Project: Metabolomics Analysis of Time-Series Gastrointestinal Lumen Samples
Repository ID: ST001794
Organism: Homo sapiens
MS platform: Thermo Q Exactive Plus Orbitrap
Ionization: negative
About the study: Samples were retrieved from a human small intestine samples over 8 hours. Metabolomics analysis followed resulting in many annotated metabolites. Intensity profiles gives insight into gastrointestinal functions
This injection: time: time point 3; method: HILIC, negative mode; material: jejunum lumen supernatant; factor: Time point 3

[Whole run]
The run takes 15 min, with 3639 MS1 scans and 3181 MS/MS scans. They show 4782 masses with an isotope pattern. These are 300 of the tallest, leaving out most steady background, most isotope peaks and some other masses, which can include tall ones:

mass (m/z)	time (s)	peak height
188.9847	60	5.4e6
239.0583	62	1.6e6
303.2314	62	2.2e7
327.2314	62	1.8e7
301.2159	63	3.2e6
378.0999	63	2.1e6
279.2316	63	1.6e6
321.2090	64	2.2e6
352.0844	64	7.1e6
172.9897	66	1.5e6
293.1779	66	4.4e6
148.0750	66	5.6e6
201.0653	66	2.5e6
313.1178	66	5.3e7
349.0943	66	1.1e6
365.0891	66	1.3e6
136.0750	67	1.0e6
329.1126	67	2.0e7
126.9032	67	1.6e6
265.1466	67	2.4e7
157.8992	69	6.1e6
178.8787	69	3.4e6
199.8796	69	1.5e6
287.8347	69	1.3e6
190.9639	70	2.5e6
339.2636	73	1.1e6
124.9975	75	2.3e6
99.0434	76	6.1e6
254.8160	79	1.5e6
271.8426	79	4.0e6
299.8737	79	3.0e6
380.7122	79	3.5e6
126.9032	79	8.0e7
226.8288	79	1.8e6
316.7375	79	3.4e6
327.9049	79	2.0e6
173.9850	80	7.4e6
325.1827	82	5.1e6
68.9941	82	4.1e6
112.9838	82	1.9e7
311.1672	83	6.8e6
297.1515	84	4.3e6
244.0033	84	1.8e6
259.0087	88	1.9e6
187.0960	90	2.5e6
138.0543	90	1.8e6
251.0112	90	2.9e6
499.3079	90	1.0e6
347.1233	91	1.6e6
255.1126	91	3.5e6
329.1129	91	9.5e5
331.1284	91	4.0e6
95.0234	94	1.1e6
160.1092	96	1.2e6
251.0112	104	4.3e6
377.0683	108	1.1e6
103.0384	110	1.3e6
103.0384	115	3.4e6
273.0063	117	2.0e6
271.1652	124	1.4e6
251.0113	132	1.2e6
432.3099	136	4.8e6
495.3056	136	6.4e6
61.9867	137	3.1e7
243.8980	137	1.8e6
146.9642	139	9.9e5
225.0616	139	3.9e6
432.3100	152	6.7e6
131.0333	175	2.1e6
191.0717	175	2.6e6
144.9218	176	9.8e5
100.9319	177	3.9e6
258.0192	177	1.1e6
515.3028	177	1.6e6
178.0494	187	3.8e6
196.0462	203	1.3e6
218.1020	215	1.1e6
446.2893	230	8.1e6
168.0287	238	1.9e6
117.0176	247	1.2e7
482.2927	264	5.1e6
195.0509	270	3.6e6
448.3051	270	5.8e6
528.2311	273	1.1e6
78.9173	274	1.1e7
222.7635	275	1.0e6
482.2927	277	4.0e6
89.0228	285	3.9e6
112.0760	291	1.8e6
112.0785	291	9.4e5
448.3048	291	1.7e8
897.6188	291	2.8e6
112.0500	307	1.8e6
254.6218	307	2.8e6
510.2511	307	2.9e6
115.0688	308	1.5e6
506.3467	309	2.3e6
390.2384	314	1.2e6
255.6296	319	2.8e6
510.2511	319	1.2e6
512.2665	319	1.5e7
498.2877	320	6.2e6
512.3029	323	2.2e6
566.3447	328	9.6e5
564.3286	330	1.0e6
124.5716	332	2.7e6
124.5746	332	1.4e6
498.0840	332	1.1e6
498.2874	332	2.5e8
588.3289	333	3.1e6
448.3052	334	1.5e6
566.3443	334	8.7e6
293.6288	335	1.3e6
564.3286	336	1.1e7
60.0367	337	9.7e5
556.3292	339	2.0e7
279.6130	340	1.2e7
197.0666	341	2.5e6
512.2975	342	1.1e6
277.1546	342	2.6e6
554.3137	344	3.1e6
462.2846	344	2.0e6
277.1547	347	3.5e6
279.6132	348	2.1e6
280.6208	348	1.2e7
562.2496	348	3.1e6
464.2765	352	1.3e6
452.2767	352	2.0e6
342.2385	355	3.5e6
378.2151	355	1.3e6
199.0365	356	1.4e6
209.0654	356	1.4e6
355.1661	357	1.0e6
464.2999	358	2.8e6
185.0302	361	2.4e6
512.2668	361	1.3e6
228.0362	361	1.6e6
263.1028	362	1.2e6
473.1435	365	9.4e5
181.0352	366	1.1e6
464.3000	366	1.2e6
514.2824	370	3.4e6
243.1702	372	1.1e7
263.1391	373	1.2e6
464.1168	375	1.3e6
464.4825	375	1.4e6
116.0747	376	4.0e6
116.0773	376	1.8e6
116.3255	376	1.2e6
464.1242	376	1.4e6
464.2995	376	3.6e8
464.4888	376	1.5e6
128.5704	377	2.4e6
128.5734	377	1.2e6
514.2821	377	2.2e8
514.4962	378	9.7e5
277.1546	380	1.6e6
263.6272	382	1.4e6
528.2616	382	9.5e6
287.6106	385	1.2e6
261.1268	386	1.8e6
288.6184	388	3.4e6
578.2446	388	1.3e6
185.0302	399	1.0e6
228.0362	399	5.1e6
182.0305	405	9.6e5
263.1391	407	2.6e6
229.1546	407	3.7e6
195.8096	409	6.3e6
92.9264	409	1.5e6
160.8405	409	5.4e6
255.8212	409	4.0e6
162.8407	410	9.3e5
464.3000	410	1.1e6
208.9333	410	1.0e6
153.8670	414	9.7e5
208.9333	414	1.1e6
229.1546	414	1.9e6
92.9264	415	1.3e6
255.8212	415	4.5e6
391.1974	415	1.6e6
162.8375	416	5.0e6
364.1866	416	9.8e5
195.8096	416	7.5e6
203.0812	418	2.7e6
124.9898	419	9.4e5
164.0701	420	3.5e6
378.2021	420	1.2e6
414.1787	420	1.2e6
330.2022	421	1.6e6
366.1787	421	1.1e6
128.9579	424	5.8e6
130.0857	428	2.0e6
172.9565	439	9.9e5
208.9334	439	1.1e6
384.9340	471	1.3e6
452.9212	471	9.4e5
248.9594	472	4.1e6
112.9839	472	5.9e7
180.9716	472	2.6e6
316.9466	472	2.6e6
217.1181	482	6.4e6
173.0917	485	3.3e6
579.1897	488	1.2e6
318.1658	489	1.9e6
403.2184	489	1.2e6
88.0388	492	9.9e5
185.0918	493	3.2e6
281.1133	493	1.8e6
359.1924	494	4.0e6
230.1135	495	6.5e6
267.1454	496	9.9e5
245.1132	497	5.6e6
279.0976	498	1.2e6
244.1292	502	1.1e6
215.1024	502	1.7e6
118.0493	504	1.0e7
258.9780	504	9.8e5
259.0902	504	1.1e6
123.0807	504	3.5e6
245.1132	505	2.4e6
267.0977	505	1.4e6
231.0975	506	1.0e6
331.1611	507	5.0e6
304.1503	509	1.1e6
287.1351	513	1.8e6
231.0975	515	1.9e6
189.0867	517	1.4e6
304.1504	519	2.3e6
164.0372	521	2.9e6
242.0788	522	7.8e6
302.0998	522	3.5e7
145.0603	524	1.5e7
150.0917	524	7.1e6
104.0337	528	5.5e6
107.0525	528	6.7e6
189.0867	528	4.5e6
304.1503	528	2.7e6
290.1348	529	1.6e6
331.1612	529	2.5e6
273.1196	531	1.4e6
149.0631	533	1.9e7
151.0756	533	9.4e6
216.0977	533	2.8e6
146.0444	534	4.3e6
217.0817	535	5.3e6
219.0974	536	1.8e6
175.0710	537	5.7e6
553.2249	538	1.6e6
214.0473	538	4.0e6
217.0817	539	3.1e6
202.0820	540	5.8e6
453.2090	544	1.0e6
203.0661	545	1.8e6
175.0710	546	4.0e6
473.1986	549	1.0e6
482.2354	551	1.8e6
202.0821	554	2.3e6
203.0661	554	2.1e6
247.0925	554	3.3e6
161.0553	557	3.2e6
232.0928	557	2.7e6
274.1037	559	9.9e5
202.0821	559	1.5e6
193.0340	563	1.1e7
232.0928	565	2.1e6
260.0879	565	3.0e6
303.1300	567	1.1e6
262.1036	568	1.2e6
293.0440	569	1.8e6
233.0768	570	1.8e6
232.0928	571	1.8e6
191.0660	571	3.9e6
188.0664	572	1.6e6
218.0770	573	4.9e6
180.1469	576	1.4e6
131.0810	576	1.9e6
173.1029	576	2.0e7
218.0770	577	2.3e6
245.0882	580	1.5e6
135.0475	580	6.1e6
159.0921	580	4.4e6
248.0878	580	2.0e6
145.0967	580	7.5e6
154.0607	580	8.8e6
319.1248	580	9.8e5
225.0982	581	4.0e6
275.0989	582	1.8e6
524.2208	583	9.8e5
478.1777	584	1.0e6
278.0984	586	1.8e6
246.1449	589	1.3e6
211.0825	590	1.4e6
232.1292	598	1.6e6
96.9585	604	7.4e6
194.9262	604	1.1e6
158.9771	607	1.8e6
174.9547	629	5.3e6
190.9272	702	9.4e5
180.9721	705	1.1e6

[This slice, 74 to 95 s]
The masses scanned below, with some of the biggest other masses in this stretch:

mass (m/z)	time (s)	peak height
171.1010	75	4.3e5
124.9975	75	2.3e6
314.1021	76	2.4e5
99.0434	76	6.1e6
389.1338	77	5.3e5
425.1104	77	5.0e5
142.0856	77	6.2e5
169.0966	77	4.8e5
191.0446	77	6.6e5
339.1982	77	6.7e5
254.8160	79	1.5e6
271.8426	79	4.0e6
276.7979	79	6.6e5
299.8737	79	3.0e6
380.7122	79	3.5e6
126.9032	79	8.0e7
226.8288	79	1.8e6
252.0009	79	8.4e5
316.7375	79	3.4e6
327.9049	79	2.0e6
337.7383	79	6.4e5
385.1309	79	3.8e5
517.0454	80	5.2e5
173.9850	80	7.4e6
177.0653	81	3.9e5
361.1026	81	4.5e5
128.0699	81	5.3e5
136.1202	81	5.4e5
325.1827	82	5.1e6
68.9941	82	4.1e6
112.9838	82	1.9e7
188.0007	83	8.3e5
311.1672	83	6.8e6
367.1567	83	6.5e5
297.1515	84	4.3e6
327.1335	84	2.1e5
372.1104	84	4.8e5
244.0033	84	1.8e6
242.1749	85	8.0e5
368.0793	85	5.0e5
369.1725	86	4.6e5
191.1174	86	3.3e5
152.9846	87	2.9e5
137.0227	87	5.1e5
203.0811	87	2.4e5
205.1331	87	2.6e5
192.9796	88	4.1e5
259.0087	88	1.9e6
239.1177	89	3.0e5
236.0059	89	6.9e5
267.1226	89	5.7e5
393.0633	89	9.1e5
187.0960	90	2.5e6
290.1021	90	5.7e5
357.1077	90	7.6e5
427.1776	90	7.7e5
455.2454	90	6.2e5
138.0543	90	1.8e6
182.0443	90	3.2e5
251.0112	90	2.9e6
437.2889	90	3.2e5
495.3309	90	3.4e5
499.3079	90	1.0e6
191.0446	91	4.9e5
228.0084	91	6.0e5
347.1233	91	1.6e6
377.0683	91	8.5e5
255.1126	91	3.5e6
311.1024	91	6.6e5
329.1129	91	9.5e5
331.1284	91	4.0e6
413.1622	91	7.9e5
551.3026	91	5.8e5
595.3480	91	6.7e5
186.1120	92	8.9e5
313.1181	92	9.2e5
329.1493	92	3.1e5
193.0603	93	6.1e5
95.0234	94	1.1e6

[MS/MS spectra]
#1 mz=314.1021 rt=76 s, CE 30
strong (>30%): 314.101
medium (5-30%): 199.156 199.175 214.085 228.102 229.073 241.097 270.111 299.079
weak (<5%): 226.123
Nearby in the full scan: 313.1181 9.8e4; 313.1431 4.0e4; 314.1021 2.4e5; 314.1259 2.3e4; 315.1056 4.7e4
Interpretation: Best ion formula, uncertain: C17H16NO5-.
Peaks: 214.085 C13H12NO2-; 226.123 C15H16NO- (C2O4 lost); 228.102 C14H14NO2- (C3H2O3 lost); 229.073 C13H11NO3-•; 270.111 C16H16NO3- (CO2 lost); 299.079 C16H13NO5-•; 314.101 precursor

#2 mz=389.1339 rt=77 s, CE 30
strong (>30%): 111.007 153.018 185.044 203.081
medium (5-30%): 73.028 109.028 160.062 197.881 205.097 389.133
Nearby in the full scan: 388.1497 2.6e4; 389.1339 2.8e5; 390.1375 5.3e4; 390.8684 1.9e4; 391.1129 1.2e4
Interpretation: Best ion formula, uncertain: C19H21N2O7-. Another ion of the same compound would help confirm this.
Peaks: 73.028 C3H5O2-; 109.028 C6H5O2-; 111.007 C5H3O3-; 153.018 C7H5O4-; 160.062 C9H8N2O-•; 185.044 C8H9O5-; 203.081 C11H11N2O2-; 205.097 C11H13N2O2-; 389.133 precursor

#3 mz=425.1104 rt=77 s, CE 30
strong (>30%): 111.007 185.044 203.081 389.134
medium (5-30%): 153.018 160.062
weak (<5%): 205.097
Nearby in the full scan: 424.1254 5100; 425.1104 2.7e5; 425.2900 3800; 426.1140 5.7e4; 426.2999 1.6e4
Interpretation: Tentative formulas, best first: C19H22ClN2O7-, score 0.14.

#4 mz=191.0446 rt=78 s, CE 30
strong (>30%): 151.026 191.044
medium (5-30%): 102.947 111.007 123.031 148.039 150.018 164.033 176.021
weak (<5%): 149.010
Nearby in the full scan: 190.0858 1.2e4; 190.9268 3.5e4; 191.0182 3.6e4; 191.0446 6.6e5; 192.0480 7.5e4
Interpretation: Level 4: C9H8N2O3 | [M-H]-.
Peaks: 111.007 C5H3O3- (C4H4N2 lost); 148.039 C8H6NO2- (HNCO lost); 150.018 C7H4NO3- (C2H3N lost); 151.026 C7H5NO3-•; 164.033 C8H6NO3- (HCN lost); 191.044 precursor

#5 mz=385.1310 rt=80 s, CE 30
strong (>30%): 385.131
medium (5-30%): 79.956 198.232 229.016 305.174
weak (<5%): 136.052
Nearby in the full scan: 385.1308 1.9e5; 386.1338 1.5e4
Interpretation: Ion C18H25O7S-, likely [M-H]- of C18H26O7S; structure open. This scan alone may not settle the call.
Ranked candidates for C18H26O7S [M-H]-: 0.18 Cc1c(OS(=O)(=O)O)cc2c(c1C)OC(C)(CCCC(C)C(=O)O)CC2 (in silico); 0.82 not listed
Peaks: 136.052 C8H8O2-•; 229.016 C9H9O5S-; 305.174 C18H25O4- (SO3 lost); 385.131 precursor

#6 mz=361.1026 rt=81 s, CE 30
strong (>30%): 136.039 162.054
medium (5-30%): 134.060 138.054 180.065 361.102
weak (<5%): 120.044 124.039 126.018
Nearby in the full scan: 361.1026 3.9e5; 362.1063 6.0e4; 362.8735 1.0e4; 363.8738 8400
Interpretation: Tentative formulas, best first: C17H17N2O7-, score 0.72. If right, neutral C17H18N2O7, [M-H]-. If C17H17N2O7-: fragment formulas: 180.065 C9H10NO3-, 162.054 C9H8NO2-, 138.054 C7H8NO2-, 136.039 C7H6NO2-, 134.060 C8H8NO-, 126.018 C5H4NO3-.

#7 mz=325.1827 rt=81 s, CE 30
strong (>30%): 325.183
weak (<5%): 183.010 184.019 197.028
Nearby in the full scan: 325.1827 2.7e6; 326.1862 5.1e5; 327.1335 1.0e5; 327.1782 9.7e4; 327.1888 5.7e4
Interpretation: Ion C18H29O3S-, likely [M-H]- of C18H30O3S; structure open.
Peaks: 183.010 C8H7O3S-; 184.019 C8H8O3S-•; 325.183 precursor

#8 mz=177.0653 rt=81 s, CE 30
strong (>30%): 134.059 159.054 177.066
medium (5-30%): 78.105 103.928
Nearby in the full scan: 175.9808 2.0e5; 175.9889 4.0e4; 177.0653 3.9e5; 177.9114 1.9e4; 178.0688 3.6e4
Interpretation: Ion C9H9N2O2-, likely [M-H]- of C9H10N2O2; structure open.
Peaks: 134.059 C8H8NO- (HNCO lost); 159.054 C9H7N2O- (H2O lost); 177.066 precursor

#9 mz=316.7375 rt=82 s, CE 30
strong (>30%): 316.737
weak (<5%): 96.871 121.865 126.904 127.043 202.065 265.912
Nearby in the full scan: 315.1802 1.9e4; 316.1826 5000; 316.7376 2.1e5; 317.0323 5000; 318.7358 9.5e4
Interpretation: Reads as inorganic or metal-containing ion.

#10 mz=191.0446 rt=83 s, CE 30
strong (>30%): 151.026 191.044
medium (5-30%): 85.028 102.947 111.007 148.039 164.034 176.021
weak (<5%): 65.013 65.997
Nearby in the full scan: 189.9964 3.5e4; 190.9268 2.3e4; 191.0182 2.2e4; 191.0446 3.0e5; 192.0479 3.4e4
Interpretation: C9H7N2O3- fits the precursor's mass; [M-H]- of C9H8N2O3. Structure not assigned.
Peaks: 65.997 C3NO-; 111.007 C5H3O3- (C4H4N2 lost); 148.039 C8H6NO2- (HNCO lost); 151.026 C7H5NO3-•; 164.034 C8H6NO3- (HCN lost); 191.044 precursor

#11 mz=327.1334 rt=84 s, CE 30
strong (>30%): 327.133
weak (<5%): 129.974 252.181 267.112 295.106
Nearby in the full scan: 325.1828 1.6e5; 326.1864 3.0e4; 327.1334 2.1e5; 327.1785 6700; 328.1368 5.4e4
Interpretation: Best ion formula, uncertain: C18H19N2O4-.
Peaks: 267.112 C16H15N2O2- (C2H4O2 lost); 295.106 C17H15N2O3- (CH4O lost); 327.133 precursor

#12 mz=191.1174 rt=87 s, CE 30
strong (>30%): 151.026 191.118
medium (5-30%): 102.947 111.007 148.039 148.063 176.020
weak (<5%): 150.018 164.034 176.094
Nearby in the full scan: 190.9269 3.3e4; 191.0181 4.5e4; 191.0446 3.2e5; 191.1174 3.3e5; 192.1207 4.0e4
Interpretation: No confident match or formula. The spectrum may be mixed.

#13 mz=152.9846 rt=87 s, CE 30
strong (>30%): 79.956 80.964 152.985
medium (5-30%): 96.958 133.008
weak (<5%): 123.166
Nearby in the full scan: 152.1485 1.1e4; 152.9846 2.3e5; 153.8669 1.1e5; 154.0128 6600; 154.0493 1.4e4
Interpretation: Ion C3H5O5S-, likely [M-H]- of C3H6O5S; structure open.
Ranked candidates for C3H6O5S [M-H]-: 0.15 2-oxopropyl hydrogen sulfate, CC(=O)COS(=O)(=O)O; 0.14 2-hydroxy-1-oxopropane-1-sulfonic acid, CC(O)C(=O)S(=O)(=O)O; 0.05 ethoxy(oxo)methanesulfonic acid, CCOC(=O)S(=O)(=O)O; 0.04 oxiran-2-ylmethyl hydrogen sulfate, O=S(=O)(O)OCC1CO1; 0.62 not listed
Peaks: 80.964 HO3S- (C3H4O2 lost); 96.958 HO4S- (C3H4O lost); 152.985 precursor

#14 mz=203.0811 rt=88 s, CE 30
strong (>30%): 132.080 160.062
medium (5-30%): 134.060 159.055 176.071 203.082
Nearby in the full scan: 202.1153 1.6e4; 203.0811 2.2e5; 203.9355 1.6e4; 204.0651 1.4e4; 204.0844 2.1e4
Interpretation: The ion is C11H11N2O2-.
Peaks: 132.080 C9H10N- (C2HNO2 lost); 134.060 C8H8NO- (C3H3NO lost); 159.055 C9H7N2O- (C2H4O lost); 160.062 C9H8N2O-•; 176.071 C10H10NO2- (HCN lost); 203.082 precursor

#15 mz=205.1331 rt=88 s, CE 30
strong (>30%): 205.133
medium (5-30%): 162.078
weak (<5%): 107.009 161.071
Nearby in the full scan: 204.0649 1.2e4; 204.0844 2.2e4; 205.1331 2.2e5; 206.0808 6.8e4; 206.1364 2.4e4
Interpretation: Ion C12H17N2O-, likely [M-H]- of C12H18N2O; structure open.
Peaks: 161.071 C9H9N2O- (C3H8 lost); 162.078 C9H10N2O-•; 205.133 precursor

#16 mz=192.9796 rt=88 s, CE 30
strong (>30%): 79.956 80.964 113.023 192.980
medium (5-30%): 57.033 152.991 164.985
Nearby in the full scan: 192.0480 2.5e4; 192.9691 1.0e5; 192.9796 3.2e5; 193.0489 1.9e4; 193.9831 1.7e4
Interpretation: Ion C5H5O6S-, likely [M-H]- of C5H6O6S; structure open.
Peaks: 57.033 C3H5O-; 80.964 HO3S-; 113.023 C5H5O3- (SO3 lost); 164.985 C4H5O5S- (CO lost); 192.980 precursor

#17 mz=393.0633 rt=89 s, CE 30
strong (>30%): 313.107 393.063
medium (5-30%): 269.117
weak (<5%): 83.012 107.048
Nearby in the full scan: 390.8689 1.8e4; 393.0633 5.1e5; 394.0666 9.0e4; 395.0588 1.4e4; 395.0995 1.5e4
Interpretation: Ion C18H17O8S-, likely [M-H]- of C18H18O8S; structure open.
Peaks: 269.117 C17H17O3-; 313.107 C18H17O5- (SO3 lost); 393.063 precursor

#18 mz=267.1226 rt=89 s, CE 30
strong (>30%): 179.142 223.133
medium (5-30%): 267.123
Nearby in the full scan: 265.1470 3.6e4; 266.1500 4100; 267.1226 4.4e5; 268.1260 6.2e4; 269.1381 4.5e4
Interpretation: Ion C14H19O5-, likely [M-H]- of C14H20O5; structure open.
Ranked candidates for C14H20O5 [M-H]-: 0.43 CCCCCc1oc(CCC(=O)O)c(C(=O)O)c1C; 0.08 Harzianoic acid A, CC(=O)C1CC(C(=O)O)C1(C)CCC=C(C)C(=O)O; 0.03 2-(2-carboxyethyl)-4,5-dipropylfuran-3-carboxylic acid, CCCc1oc(CCC(=O)O)c(C(=O)O)c1CCC; 0.46 not listed
Peaks: 179.142 C12H19O- (C2O4 lost); 223.133 C13H19O3- (CO2 lost); 267.123 precursor

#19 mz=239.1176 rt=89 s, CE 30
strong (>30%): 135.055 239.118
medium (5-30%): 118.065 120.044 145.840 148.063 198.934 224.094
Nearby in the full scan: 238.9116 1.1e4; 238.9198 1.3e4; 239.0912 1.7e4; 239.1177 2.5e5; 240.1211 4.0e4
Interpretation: Best ion formula, uncertain: C15H15N2O-.
Peaks: 118.065 C8H8N-; 120.044 C7H6NO-; 135.055 C7H7N2O-; 148.063 C8H8N2O-•; 224.094 C14H12N2O-•; 239.118 precursor

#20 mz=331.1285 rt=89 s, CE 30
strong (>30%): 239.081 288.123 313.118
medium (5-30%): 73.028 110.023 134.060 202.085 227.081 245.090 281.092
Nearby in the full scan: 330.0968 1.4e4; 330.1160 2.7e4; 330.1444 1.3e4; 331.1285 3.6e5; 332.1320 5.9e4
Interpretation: Best ion formula, uncertain: C17H19N2O5-. Another ion of the same compound would help confirm this.
Peaks: 73.028 C3H5O2-; 110.023 C5H4NO2-; 134.060 C8H8NO-; 202.085 C12H12NO2-; 227.081 C13H11N2O2-; 239.081 C14H11N2O2- (C3H8O3 lost); 245.090 C13H13N2O3- (C4H6O2 lost); 281.092 C16H13N2O3-; 288.123 C16H18NO4- (HNCO lost); 313.118 C17H17N2O4- (H2O lost)

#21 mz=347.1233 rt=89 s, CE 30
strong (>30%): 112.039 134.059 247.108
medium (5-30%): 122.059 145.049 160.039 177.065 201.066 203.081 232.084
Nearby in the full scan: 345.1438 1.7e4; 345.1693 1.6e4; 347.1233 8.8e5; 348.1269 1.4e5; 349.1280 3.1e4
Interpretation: Mass differences fit C6H10O4 to 201.066. Tentative formulas, best first: C17H19N2O6-, score 0.75. If right, neutral C17H20N2O6, [M-H]-. If C17H19N2O6-: peaks explained: 247.108 C13H15N2O3-, 203.081 C11H11N2O2-, 201.066 C11H9N2O2-, 177.065 C9H9N2O2-, 160.039 C9H6NO2-, 145.049 C6H9O4-, 134.059 C8H8NO-, 122.059 C7H8NO-, 112.039 C5H6NO2-.

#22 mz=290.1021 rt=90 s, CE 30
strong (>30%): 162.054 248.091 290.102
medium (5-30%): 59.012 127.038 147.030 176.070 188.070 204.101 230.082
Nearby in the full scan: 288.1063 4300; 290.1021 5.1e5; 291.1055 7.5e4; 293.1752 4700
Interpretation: Ion C15H16NO5-, likely [M-H]- of C15H17NO5; structure open.
Peaks: 59.012 C2H3O2-; 127.038 C6H7O3-; 147.030 C8H5NO2-•; 162.054 C9H8NO2-; 176.070 C10H10NO2-; 188.070 C11H10NO2-; 204.101 C12H14NO2- (C3H2O3 lost); 230.082 C13H12NO3- (C2H4O2 lost); 248.091 C13H14NO4- (C2H2O lost); 290.102 precursor

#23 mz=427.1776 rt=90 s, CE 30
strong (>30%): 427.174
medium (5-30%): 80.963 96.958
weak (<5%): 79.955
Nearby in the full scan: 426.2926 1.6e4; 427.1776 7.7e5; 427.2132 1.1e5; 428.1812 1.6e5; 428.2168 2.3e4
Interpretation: Ion C21H31O7S-, likely [M-H]- of C21H32O7S; structure open.
Peaks: 80.963 HO3S-; 96.958 HO4S-; 427.174 precursor

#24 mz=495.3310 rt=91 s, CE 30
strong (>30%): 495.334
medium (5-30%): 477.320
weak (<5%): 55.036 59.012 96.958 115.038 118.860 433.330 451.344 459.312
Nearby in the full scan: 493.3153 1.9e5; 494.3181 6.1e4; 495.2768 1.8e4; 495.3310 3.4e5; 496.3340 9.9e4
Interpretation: Mass differences fit H2O to 477.320. Tentative formulas, best first: C29H43N4O3-, score 0.17.

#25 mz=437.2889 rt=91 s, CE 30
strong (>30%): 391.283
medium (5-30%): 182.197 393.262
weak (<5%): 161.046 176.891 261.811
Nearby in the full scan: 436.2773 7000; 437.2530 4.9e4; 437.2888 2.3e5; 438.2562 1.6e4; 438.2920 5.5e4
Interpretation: The ion is C25H41O6-.
Peaks: 391.283 C24H39O4- (CH2O2 lost); 393.262 C23H37O5- (C2H4O lost)

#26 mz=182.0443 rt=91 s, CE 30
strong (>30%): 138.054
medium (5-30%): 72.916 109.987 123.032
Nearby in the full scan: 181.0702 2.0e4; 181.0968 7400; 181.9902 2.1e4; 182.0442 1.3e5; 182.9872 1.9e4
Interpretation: Best ion formula, uncertain: C8H8NO4-.
Peaks: 109.987 C4NO3- (C4H8O lost); 123.032 C6H5NO2-•; 138.054 C7H8NO2- (CO2 lost)

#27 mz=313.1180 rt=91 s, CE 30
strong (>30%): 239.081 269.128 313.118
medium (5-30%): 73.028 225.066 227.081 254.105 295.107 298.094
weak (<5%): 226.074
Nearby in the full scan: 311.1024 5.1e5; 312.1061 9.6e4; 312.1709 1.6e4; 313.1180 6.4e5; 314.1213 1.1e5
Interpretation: Elutes with scan 20, which has this ion among its fragments, so it may be a piece formed before the scan. Without that clue: Best ion formula, uncertain: C17H17N2O4-.
Peaks: 73.028 C3H5O2-; 225.066 C13H9N2O2- (C4H8O2 lost); 227.081 C13H11N2O2- (C4H6O2 lost); 239.081 C14H11N2O2- (C3H6O2 lost); 254.105 C15H14N2O2-•; 269.128 C16H17N2O2- (CO2 lost); 295.107 C17H15N2O3- (H2O lost); 313.118 precursor

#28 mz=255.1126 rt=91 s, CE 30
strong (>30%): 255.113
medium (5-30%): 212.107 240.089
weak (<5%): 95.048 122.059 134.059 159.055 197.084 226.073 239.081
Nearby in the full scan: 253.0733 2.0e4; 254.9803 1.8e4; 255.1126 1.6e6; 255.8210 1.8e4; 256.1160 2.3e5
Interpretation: The ion is C15H15N2O2-.
Peaks: 95.048 C6H7O-; 122.059 C7H8NO-; 134.059 C8H8NO-; 159.055 C9H7N2O- (C6H8O lost); 212.107 C14H14NO- (HNCO lost); 226.073 C13H10N2O2-•; 239.081 C14H11N2O2- (CH4 lost); 240.089 C14H12N2O2-•; 255.113 precursor

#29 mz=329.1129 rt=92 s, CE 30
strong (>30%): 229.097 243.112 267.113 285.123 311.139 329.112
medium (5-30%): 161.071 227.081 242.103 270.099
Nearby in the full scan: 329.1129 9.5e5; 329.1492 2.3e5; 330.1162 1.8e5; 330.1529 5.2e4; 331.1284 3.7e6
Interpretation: Mass differences fit CO2 to 285.123, C3H2O3 to 243.112. Tentative formulas, best first: C17H17N2O5-, score 0.67. If right, neutral C17H18N2O5, [M-H]-. If C17H17N2O5-: assigned product ions: 285.123 C16H17N2O3-, 267.113 C16H15N2O2-, 243.112 C14H15N2O2-, 229.097 C13H13N2O2-, 227.081 C13H11N2O2-, 161.071 C9H9N2O-.

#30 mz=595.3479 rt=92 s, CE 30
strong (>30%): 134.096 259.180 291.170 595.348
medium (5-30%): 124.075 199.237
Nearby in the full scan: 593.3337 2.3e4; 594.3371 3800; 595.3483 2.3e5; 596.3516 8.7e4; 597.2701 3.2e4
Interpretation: [M-H]- of C33H48N4O6, probably Stercobilinogen, CCC1C(=O)NC(Cc2[nH]c(Cc3[nH]c(CC4NC(=O)C(C)C4CC)c(C)c3CCC(=O)O)c(CCC(=O)O)c2C)C1C. Class: Tetrapyrroles and derivatives.
Ranked candidates for C33H48N4O6 [M-H]-: 0.73 Stercobilinogen, CCC1C(=O)NC(Cc2[nH]c(Cc3[nH]c(CC4NC(=O)C(C)C4CC)c(C)c3CCC(=O)O)c(CCC(=O)O)c2C)C1C; 0.27 not listed
Peaks: 124.075 C7H10NO-; 134.096 C9H12N-; 259.180 C16H23N2O-; 291.170 C16H23N2O3-; 595.348 precursor

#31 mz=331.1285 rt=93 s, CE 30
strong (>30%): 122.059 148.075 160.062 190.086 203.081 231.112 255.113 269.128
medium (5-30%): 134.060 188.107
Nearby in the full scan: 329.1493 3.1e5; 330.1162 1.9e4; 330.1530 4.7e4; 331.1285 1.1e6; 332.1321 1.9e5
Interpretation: Best ion formula, uncertain: C17H19N2O5-. Another ion of the same compound would help confirm this.
Peaks: 122.059 C7H8NO-; 134.060 C8H8NO-; 148.075 C9H10NO-; 160.062 C9H8N2O-•; 188.107 C12H14NO-; 190.086 C11H12NO2-; 203.081 C11H11N2O2-; 231.112 C13H15N2O2-; 255.113 C15H15N2O2- (C2H4O3 lost); 269.128 C16H17N2O2- (CH2O3 lost)

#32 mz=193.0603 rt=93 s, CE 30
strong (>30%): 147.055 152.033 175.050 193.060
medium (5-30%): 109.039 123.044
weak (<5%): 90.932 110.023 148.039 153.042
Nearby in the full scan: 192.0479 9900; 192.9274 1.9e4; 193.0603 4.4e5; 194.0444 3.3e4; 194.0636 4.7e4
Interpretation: Best ion formula, uncertain: C9H9N2O3-.
Peaks: 109.039 C5H5N2O- (C4H4O2 lost); 110.023 C5H4NO2- (C4H5NO lost); 123.044 C7H7O2- (C2H2N2O lost); 147.055 C8H7N2O- (CH2O2 lost); 148.039 C8H6NO2- (CH3NO lost); 152.033 C7H6NO3- (C2H3N lost); 175.050 C9H7N2O2- (H2O lost); 193.060 precursor

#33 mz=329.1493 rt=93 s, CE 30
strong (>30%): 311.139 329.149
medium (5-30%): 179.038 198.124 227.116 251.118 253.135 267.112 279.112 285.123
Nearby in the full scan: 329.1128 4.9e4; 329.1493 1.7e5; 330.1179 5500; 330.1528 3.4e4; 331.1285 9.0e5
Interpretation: Best ion formula, uncertain: C18H21N2O4-.
Peaks: 227.116 C14H15N2O-; 251.118 C16H15N2O- (C2H6O3 lost); 267.112 C16H15N2O2- (C2H6O2 lost); 279.112 C17H15N2O2-; 285.123 C16H17N2O3- (C2H4O lost); 311.139 C18H19N2O3- (H2O lost); 329.149 precursor

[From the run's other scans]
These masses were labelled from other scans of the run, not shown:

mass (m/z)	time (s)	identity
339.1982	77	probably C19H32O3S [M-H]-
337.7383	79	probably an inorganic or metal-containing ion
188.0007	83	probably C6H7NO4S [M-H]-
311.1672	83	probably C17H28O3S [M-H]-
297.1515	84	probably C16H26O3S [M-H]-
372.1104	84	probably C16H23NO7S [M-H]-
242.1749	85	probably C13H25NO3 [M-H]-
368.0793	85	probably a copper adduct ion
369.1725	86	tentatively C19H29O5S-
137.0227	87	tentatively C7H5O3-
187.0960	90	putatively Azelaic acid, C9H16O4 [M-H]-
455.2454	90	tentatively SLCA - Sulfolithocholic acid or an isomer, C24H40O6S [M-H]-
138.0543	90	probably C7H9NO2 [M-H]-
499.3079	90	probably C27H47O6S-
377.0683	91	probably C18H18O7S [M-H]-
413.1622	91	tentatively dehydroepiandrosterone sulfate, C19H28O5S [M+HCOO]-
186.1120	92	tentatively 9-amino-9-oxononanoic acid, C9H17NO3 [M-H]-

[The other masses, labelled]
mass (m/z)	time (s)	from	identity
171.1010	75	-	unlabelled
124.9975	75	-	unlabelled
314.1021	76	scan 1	tentatively C17H16NO5-
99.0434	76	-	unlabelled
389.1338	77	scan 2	tentatively C19H21N2O7-
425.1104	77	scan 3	unlabelled
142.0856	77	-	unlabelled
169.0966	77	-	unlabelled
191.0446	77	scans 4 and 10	probably C9H8N2O3 [M-H]-
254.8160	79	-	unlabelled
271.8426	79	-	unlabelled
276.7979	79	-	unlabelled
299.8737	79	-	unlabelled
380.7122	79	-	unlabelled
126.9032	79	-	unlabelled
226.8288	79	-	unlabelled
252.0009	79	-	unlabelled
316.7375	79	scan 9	probably an inorganic or metal-containing ion
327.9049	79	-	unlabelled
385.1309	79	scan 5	probably C18H26O7S [M-H]-
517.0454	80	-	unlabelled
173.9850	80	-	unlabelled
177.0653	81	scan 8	probably C9H10N2O2 [M-H]-
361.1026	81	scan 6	unlabelled
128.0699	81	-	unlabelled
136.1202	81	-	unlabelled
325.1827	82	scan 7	probably C18H30O3S [M-H]-
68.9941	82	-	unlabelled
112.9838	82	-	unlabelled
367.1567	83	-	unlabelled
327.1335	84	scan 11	tentatively C18H19N2O4-
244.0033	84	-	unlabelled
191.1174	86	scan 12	unlabelled
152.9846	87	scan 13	probably C3H6O5S [M-H]-
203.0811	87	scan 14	C11H11N2O2-
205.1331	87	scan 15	probably C12H18N2O [M-H]-
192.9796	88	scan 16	probably C5H6O6S [M-H]-
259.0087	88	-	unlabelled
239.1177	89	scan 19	tentatively C15H15N2O-
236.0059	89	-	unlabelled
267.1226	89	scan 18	probably C14H20O5 [M-H]-
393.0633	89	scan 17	probably C18H18O8S [M-H]-
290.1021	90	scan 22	probably C15H17NO5 [M-H]-
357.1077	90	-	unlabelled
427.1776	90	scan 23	probably C21H32O7S [M-H]-
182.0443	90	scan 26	tentatively C8H8NO4-
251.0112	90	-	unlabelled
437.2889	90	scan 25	C25H41O6-
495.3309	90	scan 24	unlabelled
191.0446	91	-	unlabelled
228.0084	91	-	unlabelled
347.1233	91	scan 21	unlabelled
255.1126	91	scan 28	C15H15N2O2-
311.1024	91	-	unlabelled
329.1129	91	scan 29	unlabelled
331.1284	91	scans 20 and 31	tentatively C17H19N2O5-
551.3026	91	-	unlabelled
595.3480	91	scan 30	likely Stercobilinogen, C33H48N4O6 [M-H]-
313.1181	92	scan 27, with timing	C17H17N2O4-, probably an in-source fragment of the molecule that gives 331.1284 (tentatively C17H19N2O5-)
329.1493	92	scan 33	tentatively C18H21N2O4-
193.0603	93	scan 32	tentatively C9H9N2O3-
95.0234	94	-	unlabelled